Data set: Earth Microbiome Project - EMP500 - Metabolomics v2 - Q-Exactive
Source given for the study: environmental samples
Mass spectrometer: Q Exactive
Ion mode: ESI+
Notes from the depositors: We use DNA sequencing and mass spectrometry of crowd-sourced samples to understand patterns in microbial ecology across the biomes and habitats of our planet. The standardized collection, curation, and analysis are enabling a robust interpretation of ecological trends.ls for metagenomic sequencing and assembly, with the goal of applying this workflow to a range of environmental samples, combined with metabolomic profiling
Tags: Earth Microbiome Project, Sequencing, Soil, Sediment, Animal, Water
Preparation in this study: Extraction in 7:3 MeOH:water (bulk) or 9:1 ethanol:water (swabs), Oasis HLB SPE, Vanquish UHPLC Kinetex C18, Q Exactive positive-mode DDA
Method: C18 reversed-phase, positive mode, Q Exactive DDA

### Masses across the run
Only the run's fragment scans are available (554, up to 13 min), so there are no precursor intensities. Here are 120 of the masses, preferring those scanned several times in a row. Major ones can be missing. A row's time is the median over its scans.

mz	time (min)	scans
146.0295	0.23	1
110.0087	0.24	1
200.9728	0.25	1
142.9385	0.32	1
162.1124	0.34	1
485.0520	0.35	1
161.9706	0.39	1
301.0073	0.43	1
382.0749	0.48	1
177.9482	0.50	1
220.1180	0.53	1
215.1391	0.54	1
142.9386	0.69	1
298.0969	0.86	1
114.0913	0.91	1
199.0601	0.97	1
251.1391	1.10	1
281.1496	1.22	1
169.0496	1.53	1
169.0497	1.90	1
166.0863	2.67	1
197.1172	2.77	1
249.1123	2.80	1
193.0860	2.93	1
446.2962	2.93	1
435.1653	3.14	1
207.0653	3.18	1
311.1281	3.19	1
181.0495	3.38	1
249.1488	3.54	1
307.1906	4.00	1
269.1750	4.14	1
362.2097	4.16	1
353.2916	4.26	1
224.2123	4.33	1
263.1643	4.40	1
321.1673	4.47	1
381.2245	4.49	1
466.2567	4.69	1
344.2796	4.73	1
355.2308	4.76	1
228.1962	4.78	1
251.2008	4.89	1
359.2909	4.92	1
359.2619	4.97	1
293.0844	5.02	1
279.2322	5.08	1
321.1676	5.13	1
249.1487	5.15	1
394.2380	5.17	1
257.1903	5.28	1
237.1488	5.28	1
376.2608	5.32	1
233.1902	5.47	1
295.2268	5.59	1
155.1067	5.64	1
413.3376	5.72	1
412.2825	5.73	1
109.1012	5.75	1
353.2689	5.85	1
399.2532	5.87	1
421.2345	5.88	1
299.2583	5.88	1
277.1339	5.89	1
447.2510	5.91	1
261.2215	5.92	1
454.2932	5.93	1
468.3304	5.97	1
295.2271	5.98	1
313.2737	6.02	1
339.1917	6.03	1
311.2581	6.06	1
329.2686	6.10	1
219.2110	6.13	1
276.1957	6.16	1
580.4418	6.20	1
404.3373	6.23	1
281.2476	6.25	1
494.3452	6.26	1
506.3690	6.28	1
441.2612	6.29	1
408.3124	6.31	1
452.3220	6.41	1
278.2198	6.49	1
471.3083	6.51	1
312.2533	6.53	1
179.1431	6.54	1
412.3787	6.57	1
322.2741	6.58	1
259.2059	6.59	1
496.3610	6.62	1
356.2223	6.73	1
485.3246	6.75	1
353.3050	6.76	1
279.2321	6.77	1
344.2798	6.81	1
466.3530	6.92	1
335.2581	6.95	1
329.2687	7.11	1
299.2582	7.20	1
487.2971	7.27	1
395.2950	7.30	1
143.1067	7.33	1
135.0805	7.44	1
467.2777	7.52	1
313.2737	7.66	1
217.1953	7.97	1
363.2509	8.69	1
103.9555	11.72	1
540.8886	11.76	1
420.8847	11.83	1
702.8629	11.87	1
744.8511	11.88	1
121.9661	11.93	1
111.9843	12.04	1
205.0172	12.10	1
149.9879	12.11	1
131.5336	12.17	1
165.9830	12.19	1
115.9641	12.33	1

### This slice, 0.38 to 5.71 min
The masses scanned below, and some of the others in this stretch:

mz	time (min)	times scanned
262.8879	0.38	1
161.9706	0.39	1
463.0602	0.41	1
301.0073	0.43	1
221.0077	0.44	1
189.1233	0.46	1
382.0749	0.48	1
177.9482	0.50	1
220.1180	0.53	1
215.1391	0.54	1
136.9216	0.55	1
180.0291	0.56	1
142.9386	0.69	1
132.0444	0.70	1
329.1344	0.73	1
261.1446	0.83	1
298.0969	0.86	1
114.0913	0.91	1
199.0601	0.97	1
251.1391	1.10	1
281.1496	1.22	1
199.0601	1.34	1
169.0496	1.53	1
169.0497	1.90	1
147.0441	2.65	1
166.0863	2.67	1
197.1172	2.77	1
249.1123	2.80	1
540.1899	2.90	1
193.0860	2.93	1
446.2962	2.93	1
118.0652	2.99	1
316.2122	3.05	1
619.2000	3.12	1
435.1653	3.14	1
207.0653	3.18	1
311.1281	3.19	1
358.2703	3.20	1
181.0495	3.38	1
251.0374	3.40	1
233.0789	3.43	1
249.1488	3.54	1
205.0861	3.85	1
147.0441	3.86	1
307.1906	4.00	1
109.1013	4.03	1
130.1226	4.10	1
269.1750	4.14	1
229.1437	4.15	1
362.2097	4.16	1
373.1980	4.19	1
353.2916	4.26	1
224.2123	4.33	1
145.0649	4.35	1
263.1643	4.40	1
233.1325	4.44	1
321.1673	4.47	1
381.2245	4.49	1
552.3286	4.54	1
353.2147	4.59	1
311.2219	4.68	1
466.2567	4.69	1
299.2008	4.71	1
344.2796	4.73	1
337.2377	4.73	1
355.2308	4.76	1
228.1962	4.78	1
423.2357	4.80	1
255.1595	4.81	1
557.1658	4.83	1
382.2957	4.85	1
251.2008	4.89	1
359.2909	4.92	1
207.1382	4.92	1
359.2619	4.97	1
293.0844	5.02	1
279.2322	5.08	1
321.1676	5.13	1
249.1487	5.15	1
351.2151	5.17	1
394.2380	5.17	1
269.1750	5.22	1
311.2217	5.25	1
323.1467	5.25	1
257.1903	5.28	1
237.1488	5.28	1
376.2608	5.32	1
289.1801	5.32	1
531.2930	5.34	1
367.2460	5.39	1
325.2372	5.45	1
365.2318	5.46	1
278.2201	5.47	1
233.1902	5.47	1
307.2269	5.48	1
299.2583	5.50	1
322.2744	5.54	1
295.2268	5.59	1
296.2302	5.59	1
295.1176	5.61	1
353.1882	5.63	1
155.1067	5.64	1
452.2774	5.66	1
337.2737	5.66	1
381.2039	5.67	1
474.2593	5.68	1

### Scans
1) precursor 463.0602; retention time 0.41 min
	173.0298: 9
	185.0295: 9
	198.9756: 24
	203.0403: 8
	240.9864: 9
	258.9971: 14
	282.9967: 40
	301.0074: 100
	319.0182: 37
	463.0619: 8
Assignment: Losses from the precursor: C6H10O5 to 301.0074, C6H12O6 to 282.9967.

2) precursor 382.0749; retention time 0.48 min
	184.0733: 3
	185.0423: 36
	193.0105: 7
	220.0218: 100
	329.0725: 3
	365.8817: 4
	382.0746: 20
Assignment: Tentative composition C14H17NNaO10+.
Peak assignments:
382.0746: C14H17NNaO10+ precursor
220.0218: C8H7NNaO5+ (C6H10O5 lost)
193.0105: C7H6NaO5+ (C7H11NO5 lost)
185.0423: C6H10NaO5+ (C8H7NO5 lost)
Structure candidates for C14H17NO10 [M+Na]+, most likely first:
Triglochinin, N#CC(OC1OC(CO)C(O)C(O)C1O)=C(C=CC(=O)O)CC(=O)O (5%)
N#CC(=CC=C(CC(=O)O)C(=O)O)OC1OC(CO)C(O)C(O)C1O (5%)
O=C(COc1ccccc1[N+](=O)[O-])OC1OC(CO)C(O)C(O)C1O (in silico) (3%)
none of these (87%)

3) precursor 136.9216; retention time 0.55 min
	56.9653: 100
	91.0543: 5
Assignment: Losses from the precursor: SO3 to 56.9653.

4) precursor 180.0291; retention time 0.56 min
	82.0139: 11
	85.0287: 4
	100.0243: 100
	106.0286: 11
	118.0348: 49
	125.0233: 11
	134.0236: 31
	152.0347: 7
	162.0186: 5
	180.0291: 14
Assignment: Tentative composition C8H6NO4+.

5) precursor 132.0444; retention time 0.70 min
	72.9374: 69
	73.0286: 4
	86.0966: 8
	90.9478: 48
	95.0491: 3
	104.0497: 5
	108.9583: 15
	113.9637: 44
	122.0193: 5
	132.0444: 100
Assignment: Composition C8H6NO+; not identified further. This ion alone may not settle the call. Some main peaks are unassigned, so the spectrum may be mixed.

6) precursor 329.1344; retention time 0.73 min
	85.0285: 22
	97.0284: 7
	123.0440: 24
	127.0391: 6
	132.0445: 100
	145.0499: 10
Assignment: [M+NH4]+ of C14H17NO7; a weak lead is Dhurrin, N#CC(OC1OC(CO)C(O)C(O)C1O)c1ccc(O)cc1 or something close to it.
Peak assignments:
145.0499: C6H9O4+ (C8H12N2O3 lost)
132.0445: C8H6NO+ (C6H15NO6 lost)
127.0391: C6H7O3+
123.0440: C7H7O2+
97.0284: C5H5O2+
85.0285: C4H5O2+

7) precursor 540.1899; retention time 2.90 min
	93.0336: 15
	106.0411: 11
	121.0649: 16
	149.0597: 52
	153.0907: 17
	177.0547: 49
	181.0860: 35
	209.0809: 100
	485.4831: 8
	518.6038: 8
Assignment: By mass alone: 121.0649 C8H9O+, 93.0336 C6H5O+.

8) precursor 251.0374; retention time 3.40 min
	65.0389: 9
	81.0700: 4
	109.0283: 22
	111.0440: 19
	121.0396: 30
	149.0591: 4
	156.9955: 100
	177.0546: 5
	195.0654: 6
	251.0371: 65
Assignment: Bisphenol S, C12H10O4S, [M+H]+, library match (level 2). SMILES O=S(=O)(c1ccc(O)cc1)c1ccc(O)cc1.
Peak assignments:
251.0371: C12H11O4S+ precursor
156.9955: C6H5O3S+ from *S(=O)(=O)c1ccc(O)cc1
111.0440: C6H7O2+ (C6H4O2S lost)
109.0283: C6H5O2+ (C6H6O2S lost)
65.0389: C5H5+ (C7H6O4S lost)

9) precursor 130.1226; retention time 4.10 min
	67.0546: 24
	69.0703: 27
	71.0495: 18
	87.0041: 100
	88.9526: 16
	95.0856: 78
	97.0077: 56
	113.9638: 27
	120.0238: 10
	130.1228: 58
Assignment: Likely formula C7H15NO ([M+H]+, ion C7H16NO+).

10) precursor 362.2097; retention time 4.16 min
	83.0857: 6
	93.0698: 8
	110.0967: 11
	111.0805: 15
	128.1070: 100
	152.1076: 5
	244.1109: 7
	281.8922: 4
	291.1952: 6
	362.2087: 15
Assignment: By mass alone: 128.1070 C7H14NO+, 111.0805 C7H11O+, 110.0967 C7H12N+, 93.0698 C7H9+, 83.0857 C6H11+. Ranked ion formulas (unconfirmed): C17H33NO5P+ 0.40.

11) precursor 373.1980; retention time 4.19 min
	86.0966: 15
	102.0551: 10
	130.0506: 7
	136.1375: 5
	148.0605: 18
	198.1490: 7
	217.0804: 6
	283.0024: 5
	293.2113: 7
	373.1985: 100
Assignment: Likely formula C17H28N2O7 ([M+H]+, ion C17H29N2O7+).
Peak assignments:
373.1985: C17H29N2O7+ precursor
198.1490: C11H20NO2+ (C6H9NO5 lost)
148.0605: C5H10NO4+
130.0506: C5H8NO3+
102.0551: C4H8NO2+
86.0966: C5H12N+

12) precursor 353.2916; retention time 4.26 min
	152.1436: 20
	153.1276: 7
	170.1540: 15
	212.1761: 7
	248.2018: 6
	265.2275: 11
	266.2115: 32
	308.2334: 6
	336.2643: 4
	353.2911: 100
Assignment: Composition C19H37N4O2+; not identified further.
Peak assignments:
353.2911: C19H37N4O2+ precursor
336.2643: C19H34N3O2+ (NH3 lost)
308.2334: C17H30N3O2+ (C2H7N lost)
266.2115: C16H28NO2+ (C3H9N3 lost)
265.2275: C16H29N2O+ (C3H8N2O lost)
248.2018: C16H26NO+ (C3H11N3O lost)
212.1761: C11H22N3O+ (C8H15NO lost)
170.1540: C10H20NO+ (C9H17N3O lost)
153.1276: C10H17O+
152.1436: C10H18N+

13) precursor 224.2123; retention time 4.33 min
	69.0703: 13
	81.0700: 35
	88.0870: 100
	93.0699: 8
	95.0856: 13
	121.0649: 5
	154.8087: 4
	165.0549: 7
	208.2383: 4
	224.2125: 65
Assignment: Likely formula C13H25N3 ([M+H]+, ion C13H26N3+).
Peak assignments:
224.2125: C13H26N3+ precursor
95.0856: C7H11+ (C6H15N3 lost)
93.0699: C7H9+ (C6H17N3 lost)
88.0870: C3H10N3+ (C10H16 lost)
81.0700: C6H9+ (C7H17N3 lost)
69.0703: C5H9+ (C8H17N3 lost)

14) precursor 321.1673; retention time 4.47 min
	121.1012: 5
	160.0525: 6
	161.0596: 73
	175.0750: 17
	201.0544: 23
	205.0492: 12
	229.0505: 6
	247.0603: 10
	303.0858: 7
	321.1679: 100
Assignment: Composition C16H26NaO5+; not identified further. This ion alone may not settle the call.
Peak assignments:
321.1679: C16H26NaO5+ precursor
175.0750: C11H11O2+
161.0596: C10H9O2+
121.1012: C9H13+

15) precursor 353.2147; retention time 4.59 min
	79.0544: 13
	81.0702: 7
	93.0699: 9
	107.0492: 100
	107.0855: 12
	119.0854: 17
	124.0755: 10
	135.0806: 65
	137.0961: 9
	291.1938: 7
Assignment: By mass alone: 137.0961 C9H13O+, 135.0806 C9H11O+, 124.0755 C7H10NO+, 119.0854 C9H11+, 107.0855 C8H11+, 107.0492 C7H7O+, 93.0699 C7H9+, 81.0702 C6H9+, 79.0544 C6H7+. Ranked ion formulas (unconfirmed): C20H33O3S+ 0.44.

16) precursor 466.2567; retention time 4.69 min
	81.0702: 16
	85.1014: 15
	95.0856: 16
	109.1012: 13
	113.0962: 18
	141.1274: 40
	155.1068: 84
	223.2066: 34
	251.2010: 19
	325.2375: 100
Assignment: Composition C21H41NO8P+; not identified further.
Peak assignments:
325.2375: C19H33O4+ (C2H8NO4P lost)
251.2010: C16H27O2+
223.2066: C15H27O+
155.1068: C9H15O2+
141.1274: C9H17O+
113.0962: C7H13O+
109.1012: C8H13+
95.0856: C7H11+
85.1014: C6H13+
81.0702: C6H9+

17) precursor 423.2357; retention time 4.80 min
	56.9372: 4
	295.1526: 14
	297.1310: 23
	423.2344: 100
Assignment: Composition C21H36NaO7+; not identified further.
Peak assignments:
423.2344: C21H36NaO7+ precursor
297.1310: C13H22NaO6+ (C8H14O lost)
295.1526: C14H24NaO5+ (C7H12O2 lost)

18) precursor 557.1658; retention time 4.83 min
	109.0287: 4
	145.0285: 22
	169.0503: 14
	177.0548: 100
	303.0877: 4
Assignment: Composition C28H29O12+; not identified further.
Peak assignments:
177.0548: C10H9O3+
169.0503: C8H9O4+
145.0285: C9H5O2+
109.0287: C6H5O2+

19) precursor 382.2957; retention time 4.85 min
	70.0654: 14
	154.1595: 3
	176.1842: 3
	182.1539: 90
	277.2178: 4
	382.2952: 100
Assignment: Tentative composition C22H40NO4+.
Peak assignments:
382.2952: C22H40NO4+ precursor
182.1539: C11H20NO+
70.0654: C4H8N+

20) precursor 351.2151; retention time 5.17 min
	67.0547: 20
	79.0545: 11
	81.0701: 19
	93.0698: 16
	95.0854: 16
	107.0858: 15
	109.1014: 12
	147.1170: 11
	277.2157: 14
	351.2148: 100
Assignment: Likely formula C18H32O5 ([M+Na]+, ion C18H32NaO5+). This scan alone may not settle the call.
Peak assignments:
351.2148: C18H32NaO5+ precursor
277.2157: C18H29O2+
147.1170: C11H15+
109.1014: C8H13+
107.0858: C8H11+
95.0854: C7H11+
93.0698: C7H9+
81.0701: C6H9+
79.0545: C6H7+
67.0547: C5H7+

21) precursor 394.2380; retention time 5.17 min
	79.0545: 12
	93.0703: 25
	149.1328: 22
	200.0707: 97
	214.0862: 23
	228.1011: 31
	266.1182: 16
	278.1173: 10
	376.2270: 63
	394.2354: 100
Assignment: Losses from the precursor: H2O to 376.2270. By mass alone: 149.1328 C11H17+, 93.0703 C7H9+, 79.0545 C6H7+.

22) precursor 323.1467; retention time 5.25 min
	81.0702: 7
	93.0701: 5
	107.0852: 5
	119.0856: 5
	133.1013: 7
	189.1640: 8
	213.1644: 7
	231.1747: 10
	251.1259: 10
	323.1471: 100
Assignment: Tentative composition C15H24NaO6+.
Peak assignments:
323.1471: C15H24NaO6+ precursor
251.1259: C12H20NaO4+ (C3H4O2 lost)
133.1013: C10H13+ (C5H11NaO6 lost)
119.0856: C9H11+
107.0852: C8H11+
93.0701: C7H9+
81.0702: C6H9+

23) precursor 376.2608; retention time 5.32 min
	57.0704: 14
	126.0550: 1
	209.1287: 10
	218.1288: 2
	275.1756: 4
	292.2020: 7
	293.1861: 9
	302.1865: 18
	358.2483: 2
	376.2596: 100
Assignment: Likely CC(C)(C)C(=O)Nc1cc(NC(=O)C(C)(C)C)cc(NC(=O)C(C)(C)C)c1 (C21H33N3O3, [M+H]+).
Peak assignments:
376.2596: C21H34N3O3+ precursor
358.2483: C21H32N3O2+ (H2O lost)
302.1865: C17H24N3O2+ (C4H10O lost)
293.1861: C16H25N2O3+ (C5H9N lost)
292.2020: C16H26N3O2+ from *Nc1cc(NC(=O)C(C)(C)C)cc(NC(=O)C(C)(C)C)c1
275.1756: C16H23N2O2+ from *c1cc(NC(=O)C(C)(C)C)cc(NC(=O)C(C)(C)C)c1
218.1288: C12H16N3O+ (C9H18O2 lost)
209.1287: C11H17N2O2+ (C10H17NO lost)
126.0550: C6H8NO2+
57.0704: C4H9+ from *C(C)(C)C
Structure candidates for C21H33N3O3 [M+H]+, most likely first:
CC(C)(C)C(=O)Nc1cc(NC(=O)C(C)(C)C)cc(NC(=O)C(C)(C)C)c1 (75%)
none of these (25%)

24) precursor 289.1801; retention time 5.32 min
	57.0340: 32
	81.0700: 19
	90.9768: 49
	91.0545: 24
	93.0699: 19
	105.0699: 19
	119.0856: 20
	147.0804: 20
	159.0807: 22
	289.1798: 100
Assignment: Composition C18H25O3+; not identified further.
Peak assignments:
289.1798: C18H25O3+ precursor
159.0807: C11H11O+ (C7H14O2 lost)
147.0804: C10H11O+ (C8H14O2 lost)
119.0856: C9H11+ (C9H14O3 lost)
105.0699: C8H9+ (C10H16O3 lost)
93.0699: C7H9+ (C11H16O3 lost)
91.0545: C7H7+ (C11H18O3 lost)
81.0700: C6H9+
57.0340: C3H5O+

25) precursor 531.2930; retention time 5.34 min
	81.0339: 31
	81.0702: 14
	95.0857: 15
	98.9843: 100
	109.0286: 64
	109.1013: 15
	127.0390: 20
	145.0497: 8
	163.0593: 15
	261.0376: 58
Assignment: Tentative composition C28H44NaO8+. This ion alone may not settle the call.
Peak assignments:
261.0376: C11H10NaO6+
163.0593: C6H11O5+
145.0497: C6H9O4+
127.0390: C6H7O3+
109.1013: C8H13+
109.0286: C6H5O2+
95.0857: C7H11+
81.0702: C6H9+
81.0339: C5H5O+

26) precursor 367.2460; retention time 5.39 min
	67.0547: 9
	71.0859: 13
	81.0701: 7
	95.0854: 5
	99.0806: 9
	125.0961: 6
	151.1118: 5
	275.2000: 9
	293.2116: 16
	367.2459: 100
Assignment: Likely formula C19H36O5 ([M+Na]+, ion C19H36NaO5+). This ion alone may not settle the call.
Peak assignments:
367.2459: C19H36NaO5+ precursor
293.2116: C18H29O3+
275.2000: C18H27O2+
151.1118: C10H15O+
125.0961: C8H13O+
99.0806: C6H11O+
95.0854: C7H11+
81.0701: C6H9+
71.0859: C5H11+
67.0547: C5H7+

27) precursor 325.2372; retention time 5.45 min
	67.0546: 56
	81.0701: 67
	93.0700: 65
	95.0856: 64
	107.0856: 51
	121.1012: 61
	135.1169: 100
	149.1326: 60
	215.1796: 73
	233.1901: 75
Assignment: Likely the lipid MG 16:3 (C19H32O4, [M+H]+).
Peak assignments:
233.1901: C16H25O+ (C3H8O3 lost)
215.1796: C16H23+
149.1326: C11H17+ (C8H16O4 lost)
135.1169: C10H15+ (C9H18O4 lost)
121.1012: C9H13+
107.0856: C8H11+
95.0856: C7H11+
93.0700: C7H9+
81.0701: C6H9+
67.0546: C5H7+

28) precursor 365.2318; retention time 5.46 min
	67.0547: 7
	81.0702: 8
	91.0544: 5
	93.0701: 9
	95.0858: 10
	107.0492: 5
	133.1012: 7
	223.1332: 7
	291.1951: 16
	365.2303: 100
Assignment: Ranked ion formulas (unconfirmed): C21H33O5+ 0.53. If C21H33O5+: peaks explained: 291.1951 C18H27O3+, 223.1332 C13H19O3+, 133.1012 C10H13+, 107.0492 C7H7O+, 95.0858 C7H11+, 93.0701 C7H9+, 91.0544 C7H7+, 81.0702 C6H9+, 67.0547 C5H7+. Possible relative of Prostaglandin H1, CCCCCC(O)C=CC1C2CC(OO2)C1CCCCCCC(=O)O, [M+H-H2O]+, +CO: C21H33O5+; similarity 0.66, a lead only.

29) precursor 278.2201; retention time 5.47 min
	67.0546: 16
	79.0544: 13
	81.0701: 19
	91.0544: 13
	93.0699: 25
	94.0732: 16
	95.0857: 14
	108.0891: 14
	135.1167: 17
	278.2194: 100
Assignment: A weak lead: FA 18:3;O, C18H30O3, [M+H-H2O]+. What was isolated is the M+1 isotope of that ion.

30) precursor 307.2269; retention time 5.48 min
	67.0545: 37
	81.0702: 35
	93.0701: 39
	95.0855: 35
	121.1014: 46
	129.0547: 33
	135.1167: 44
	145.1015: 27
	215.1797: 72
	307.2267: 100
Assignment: Comes out with scan 27, and together they fit one molecule, C19H32O4, as [M+H]+ there and [M+H-H2O]+ here. A weak lead: MG 16:3, C19H32O4, [M+H-H2O]+.
Peak assignments:
307.2267: C19H31O3+ precursor
215.1797: C16H23+ (C3H8O3 lost)
145.1015: C11H13+ (C8H18O3 lost)
135.1167: C10H15+ (C9H16O3 lost)
129.0547: C6H9O3+ (C13H22 lost)
121.1014: C9H13+ (C10H18O3 lost)
95.0855: C7H11+
93.0701: C7H9+
81.0702: C6H9+
67.0545: C5H7+

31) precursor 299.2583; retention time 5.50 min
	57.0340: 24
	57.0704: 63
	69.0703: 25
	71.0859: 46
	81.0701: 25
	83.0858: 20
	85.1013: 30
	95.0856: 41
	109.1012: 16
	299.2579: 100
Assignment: Likely the lipid MG 15:0 (C18H36O4, [M+H-H2O]+).
Peak assignments:
299.2579: C18H35O3+ precursor
109.1012: C8H13+ (C10H22O3 lost)
95.0856: C7H11+
85.1013: C6H13+
83.0858: C6H11+
81.0701: C6H9+
71.0859: C5H11+
69.0703: C5H9+
57.0704: C4H9+
57.0340: C3H5O+

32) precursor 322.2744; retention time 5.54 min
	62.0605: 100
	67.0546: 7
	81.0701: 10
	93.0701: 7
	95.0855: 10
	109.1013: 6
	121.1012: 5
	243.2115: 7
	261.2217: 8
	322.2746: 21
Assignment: A weak lead: NAE 18:3, C20H35NO2, [M+H]+.
Peak assignments:
322.2746: C20H36NO2+ precursor
261.2217: C18H29O+ (C2H7NO lost)
243.2115: C18H27+
121.1012: C9H13+
109.1013: C8H13+
95.0855: C7H11+
93.0701: C7H9+
81.0701: C6H9+
67.0546: C5H7+
62.0605: C2H8NO+

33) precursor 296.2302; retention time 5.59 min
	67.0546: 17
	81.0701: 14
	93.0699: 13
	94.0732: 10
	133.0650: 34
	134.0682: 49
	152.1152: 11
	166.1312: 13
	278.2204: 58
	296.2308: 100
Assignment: Composition C18H31O3+; not identified further. What was isolated is the M+1 isotope of that ion.

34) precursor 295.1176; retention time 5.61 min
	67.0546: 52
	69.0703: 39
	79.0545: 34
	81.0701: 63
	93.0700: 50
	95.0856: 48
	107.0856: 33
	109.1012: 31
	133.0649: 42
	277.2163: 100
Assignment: Composition C15H19O6+; not identified further.
Peak assignments:
133.0649: C9H9O+ (C6H10O5 lost)
109.1012: C8H13+ (C7H6O6 lost)
107.0856: C8H11+ (C7H8O6 lost)
95.0856: C7H11+
93.0700: C7H9+
81.0701: C6H9+
79.0545: C6H7+
69.0703: C5H9+
67.0546: C5H7+

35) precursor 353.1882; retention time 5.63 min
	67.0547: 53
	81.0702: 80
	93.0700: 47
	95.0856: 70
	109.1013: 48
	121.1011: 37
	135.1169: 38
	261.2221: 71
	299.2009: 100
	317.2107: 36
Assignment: Losses from the precursor: HCl to 317.2107. By mass alone: 135.1169 C10H15+, 121.1011 C9H13+, 109.1013 C8H13+, 95.0856 C7H11+, 93.0700 C7H9+, 81.0702 C6H9+, 67.0547 C5H7+. Ranked ion formulas (unconfirmed): C20H30ClO3+ 0.08.

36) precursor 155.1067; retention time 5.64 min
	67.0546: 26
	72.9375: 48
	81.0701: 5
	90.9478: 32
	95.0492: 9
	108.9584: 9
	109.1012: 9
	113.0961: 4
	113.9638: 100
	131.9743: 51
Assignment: Likely formula C9H14O2 ([M+H]+, ion C9H15O2+). Some main peaks are unassigned, so the spectrum may be mixed.

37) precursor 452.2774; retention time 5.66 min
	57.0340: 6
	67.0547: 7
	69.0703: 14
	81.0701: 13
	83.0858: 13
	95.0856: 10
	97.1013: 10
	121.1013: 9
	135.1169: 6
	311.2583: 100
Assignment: Level 3: LPE 16:1 | C21H42NO7P | [M+H]+. Double-bond position and branching are not determined.
Peak assignments:
311.2583: C19H35O3+ (C2H8NO4P lost)
135.1169: C10H15+
121.1013: C9H13+
97.1013: C7H13+
95.0856: C7H11+
83.0858: C6H11+
81.0701: C6H9+
69.0703: C5H9+
67.0547: C5H7+
57.0340: C3H5O+

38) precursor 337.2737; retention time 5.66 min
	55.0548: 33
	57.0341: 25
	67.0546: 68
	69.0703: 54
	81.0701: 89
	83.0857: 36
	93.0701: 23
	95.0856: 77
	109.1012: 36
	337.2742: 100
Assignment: Likely the lipid MG 18:2 (C21H38O4, [M+H-H2O]+).
Peak assignments:
337.2742: C21H37O3+ precursor
109.1012: C8H13+
95.0856: C7H11+
93.0701: C7H9+
83.0857: C6H11+
81.0701: C6H9+
69.0703: C5H9+
67.0546: C5H7+
57.0341: C3H5O+
55.0548: C4H7+

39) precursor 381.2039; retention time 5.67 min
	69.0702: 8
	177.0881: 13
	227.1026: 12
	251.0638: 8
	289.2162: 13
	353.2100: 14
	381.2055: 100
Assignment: Tentative composition C22H30NaO4+.
Peak assignments:
381.2055: C22H30NaO4+ precursor
353.2100: C21H30NaO3+ (CO lost)
289.2162: C19H29O2+ (C3HNaO2 lost)
177.0881: C9H14NaO2+
69.0702: C5H9+
Structure candidates for C22H30O4 [M+Na]+, most likely first:
COc1cccc(CCCC(=O)CCC2(CC(C)C)C(=O)CCC2=O)c1 (16%)
CCCC1(CCC(=O)CCCc2cccc(OC)c2)C(=O)CCCC1=O (8%)
CCCCC1(CCC(=O)CCCc2cccc(OC)c2)C(=O)CCC1=O (4%)
none of these (72%)

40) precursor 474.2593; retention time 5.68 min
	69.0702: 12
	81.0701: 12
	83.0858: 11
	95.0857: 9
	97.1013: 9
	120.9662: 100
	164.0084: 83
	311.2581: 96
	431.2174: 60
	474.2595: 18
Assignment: Comes out with scan 37, and the two masses fit one molecule, C21H42NO7P, as [M+H]+ there and [M+Na]+ here. That would make the ion C21H42NNaO7P+.
Peak assignments:
474.2595: C21H42NNaO7P+ precursor
431.2174: C19H37NaO7P+ (C2H5N lost)
311.2581: C19H35O3+ (C2H7NNaO4P lost)
164.0084: C2H8NNaO4P+
97.1013: C7H13+
95.0857: C7H11+
83.0858: C6H11+
81.0701: C6H9+
69.0702: C5H9+

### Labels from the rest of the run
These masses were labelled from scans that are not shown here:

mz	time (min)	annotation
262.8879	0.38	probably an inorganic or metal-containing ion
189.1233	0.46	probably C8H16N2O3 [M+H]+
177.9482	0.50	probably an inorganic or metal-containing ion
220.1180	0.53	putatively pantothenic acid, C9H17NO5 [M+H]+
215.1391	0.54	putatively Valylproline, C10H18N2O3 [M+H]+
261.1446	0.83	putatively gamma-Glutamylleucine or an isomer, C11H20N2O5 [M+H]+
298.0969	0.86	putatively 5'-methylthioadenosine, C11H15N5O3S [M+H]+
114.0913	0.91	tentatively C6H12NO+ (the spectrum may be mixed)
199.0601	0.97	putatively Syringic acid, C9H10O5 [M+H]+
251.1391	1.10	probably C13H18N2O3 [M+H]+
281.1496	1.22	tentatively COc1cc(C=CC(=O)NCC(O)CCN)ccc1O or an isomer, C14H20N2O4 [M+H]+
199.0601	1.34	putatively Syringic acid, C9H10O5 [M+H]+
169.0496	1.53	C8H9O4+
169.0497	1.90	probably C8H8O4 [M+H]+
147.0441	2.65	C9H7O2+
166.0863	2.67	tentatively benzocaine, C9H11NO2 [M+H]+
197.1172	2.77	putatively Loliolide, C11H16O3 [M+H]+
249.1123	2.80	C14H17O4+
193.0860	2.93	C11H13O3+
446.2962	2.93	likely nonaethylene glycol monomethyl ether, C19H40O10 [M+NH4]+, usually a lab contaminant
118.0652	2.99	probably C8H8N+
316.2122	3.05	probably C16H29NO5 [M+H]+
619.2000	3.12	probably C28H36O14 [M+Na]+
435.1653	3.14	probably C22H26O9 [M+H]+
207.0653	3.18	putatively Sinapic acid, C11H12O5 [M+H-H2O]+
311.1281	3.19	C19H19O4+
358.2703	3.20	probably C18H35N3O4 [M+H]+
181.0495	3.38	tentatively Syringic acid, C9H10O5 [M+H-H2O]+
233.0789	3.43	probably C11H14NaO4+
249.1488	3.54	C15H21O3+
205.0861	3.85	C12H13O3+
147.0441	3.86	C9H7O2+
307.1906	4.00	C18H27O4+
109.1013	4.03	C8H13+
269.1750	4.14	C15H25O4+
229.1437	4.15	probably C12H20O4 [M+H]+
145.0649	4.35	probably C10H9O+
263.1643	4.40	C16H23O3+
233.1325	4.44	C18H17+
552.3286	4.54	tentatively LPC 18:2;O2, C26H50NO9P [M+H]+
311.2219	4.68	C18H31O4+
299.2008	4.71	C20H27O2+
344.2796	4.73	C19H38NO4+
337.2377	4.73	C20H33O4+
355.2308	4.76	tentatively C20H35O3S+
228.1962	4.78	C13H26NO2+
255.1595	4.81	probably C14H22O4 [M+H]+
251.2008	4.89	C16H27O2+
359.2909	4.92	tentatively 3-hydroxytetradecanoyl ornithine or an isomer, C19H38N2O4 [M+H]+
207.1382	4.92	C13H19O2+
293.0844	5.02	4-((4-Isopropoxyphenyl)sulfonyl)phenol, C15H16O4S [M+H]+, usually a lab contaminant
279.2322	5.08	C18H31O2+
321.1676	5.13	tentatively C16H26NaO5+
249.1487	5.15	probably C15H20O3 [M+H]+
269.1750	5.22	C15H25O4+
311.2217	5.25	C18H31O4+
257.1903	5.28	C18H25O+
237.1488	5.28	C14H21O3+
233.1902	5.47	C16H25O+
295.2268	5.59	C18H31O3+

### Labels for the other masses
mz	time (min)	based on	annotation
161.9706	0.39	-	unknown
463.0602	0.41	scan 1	unknown
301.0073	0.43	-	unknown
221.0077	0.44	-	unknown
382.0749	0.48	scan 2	tentatively C14H17NNaO10+
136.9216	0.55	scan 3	unknown
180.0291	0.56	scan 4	tentatively C8H6NO4+
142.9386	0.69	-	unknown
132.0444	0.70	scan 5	probably C8H6NO+ (the spectrum may be mixed)
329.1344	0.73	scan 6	tentatively Dhurrin or an isomer, C14H17NO7 [M+NH4]+
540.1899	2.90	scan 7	unknown
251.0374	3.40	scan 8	putatively Bisphenol S, C12H10O4S [M+H]+, usually a lab contaminant
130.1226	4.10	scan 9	probably C7H15NO [M+H]+
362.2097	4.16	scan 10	unknown
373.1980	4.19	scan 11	probably C17H28N2O7 [M+H]+
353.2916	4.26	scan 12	C19H37N4O2+
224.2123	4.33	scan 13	probably C13H25N3 [M+H]+
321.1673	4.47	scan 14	probably C16H26NaO5+
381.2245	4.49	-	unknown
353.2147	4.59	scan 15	unknown
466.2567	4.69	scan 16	C21H41NO8P+
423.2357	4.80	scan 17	C21H36NaO7+
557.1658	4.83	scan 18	C28H29O12+
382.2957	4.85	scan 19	tentatively C22H40NO4+
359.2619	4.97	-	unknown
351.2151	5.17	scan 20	probably C18H32O5 [M+Na]+
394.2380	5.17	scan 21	unknown
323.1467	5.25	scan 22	tentatively C15H24NaO6+
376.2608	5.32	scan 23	likely CC(C)(C)C(=O)Nc1cc(NC(=O)C(C)(C)C)cc(NC(=O)C(C)(C)C)c1, C21H33N3O3 [M+H]+, usually a lab contaminant
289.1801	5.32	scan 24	C18H25O3+
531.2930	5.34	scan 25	tentatively C28H44NaO8+
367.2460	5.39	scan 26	probably C19H36O5 [M+Na]+
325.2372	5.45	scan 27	likely MG 16:3, C19H32O4 [M+H]+
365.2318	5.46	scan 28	unknown
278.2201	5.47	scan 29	perhaps an isotope peak of C18H29O2+
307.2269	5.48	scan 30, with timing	probably [M+H-H2O]+ of the molecule that gives 325.2372 (likely MG 16:3)
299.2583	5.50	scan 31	likely MG 15:0, C18H36O4 [M+H-H2O]+
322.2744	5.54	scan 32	tentatively NAE 18:3, C20H35NO2 [M+H]+
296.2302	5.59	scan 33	perhaps an isotope peak of C18H31O3+
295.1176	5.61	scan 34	C15H19O6+
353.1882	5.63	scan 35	unknown
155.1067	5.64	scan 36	probably C9H14O2 [M+H]+ (the spectrum may be mixed)
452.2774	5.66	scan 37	LPE 16:1, C21H42NO7P [M+H]+
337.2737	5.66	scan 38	likely MG 18:2, C21H38O4 [M+H-H2O]+
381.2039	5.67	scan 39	tentatively C22H30NaO4+
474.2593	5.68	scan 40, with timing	probably [M+Na]+ of the molecule that gives 452.2774 (LPE 16:1)

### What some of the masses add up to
- At 5.45 min, 2 masses probably come from one molecule, likely MG 16:3 (C19H32O4): 325.2372 [M+H]+ and 307.2269 [M+H-H2O]+.
- At 5.66 min, 2 masses probably come from one molecule, LPE 16:1 (C21H42NO7P): 452.2774 [M+H]+ and 474.2593 [M+Na]+.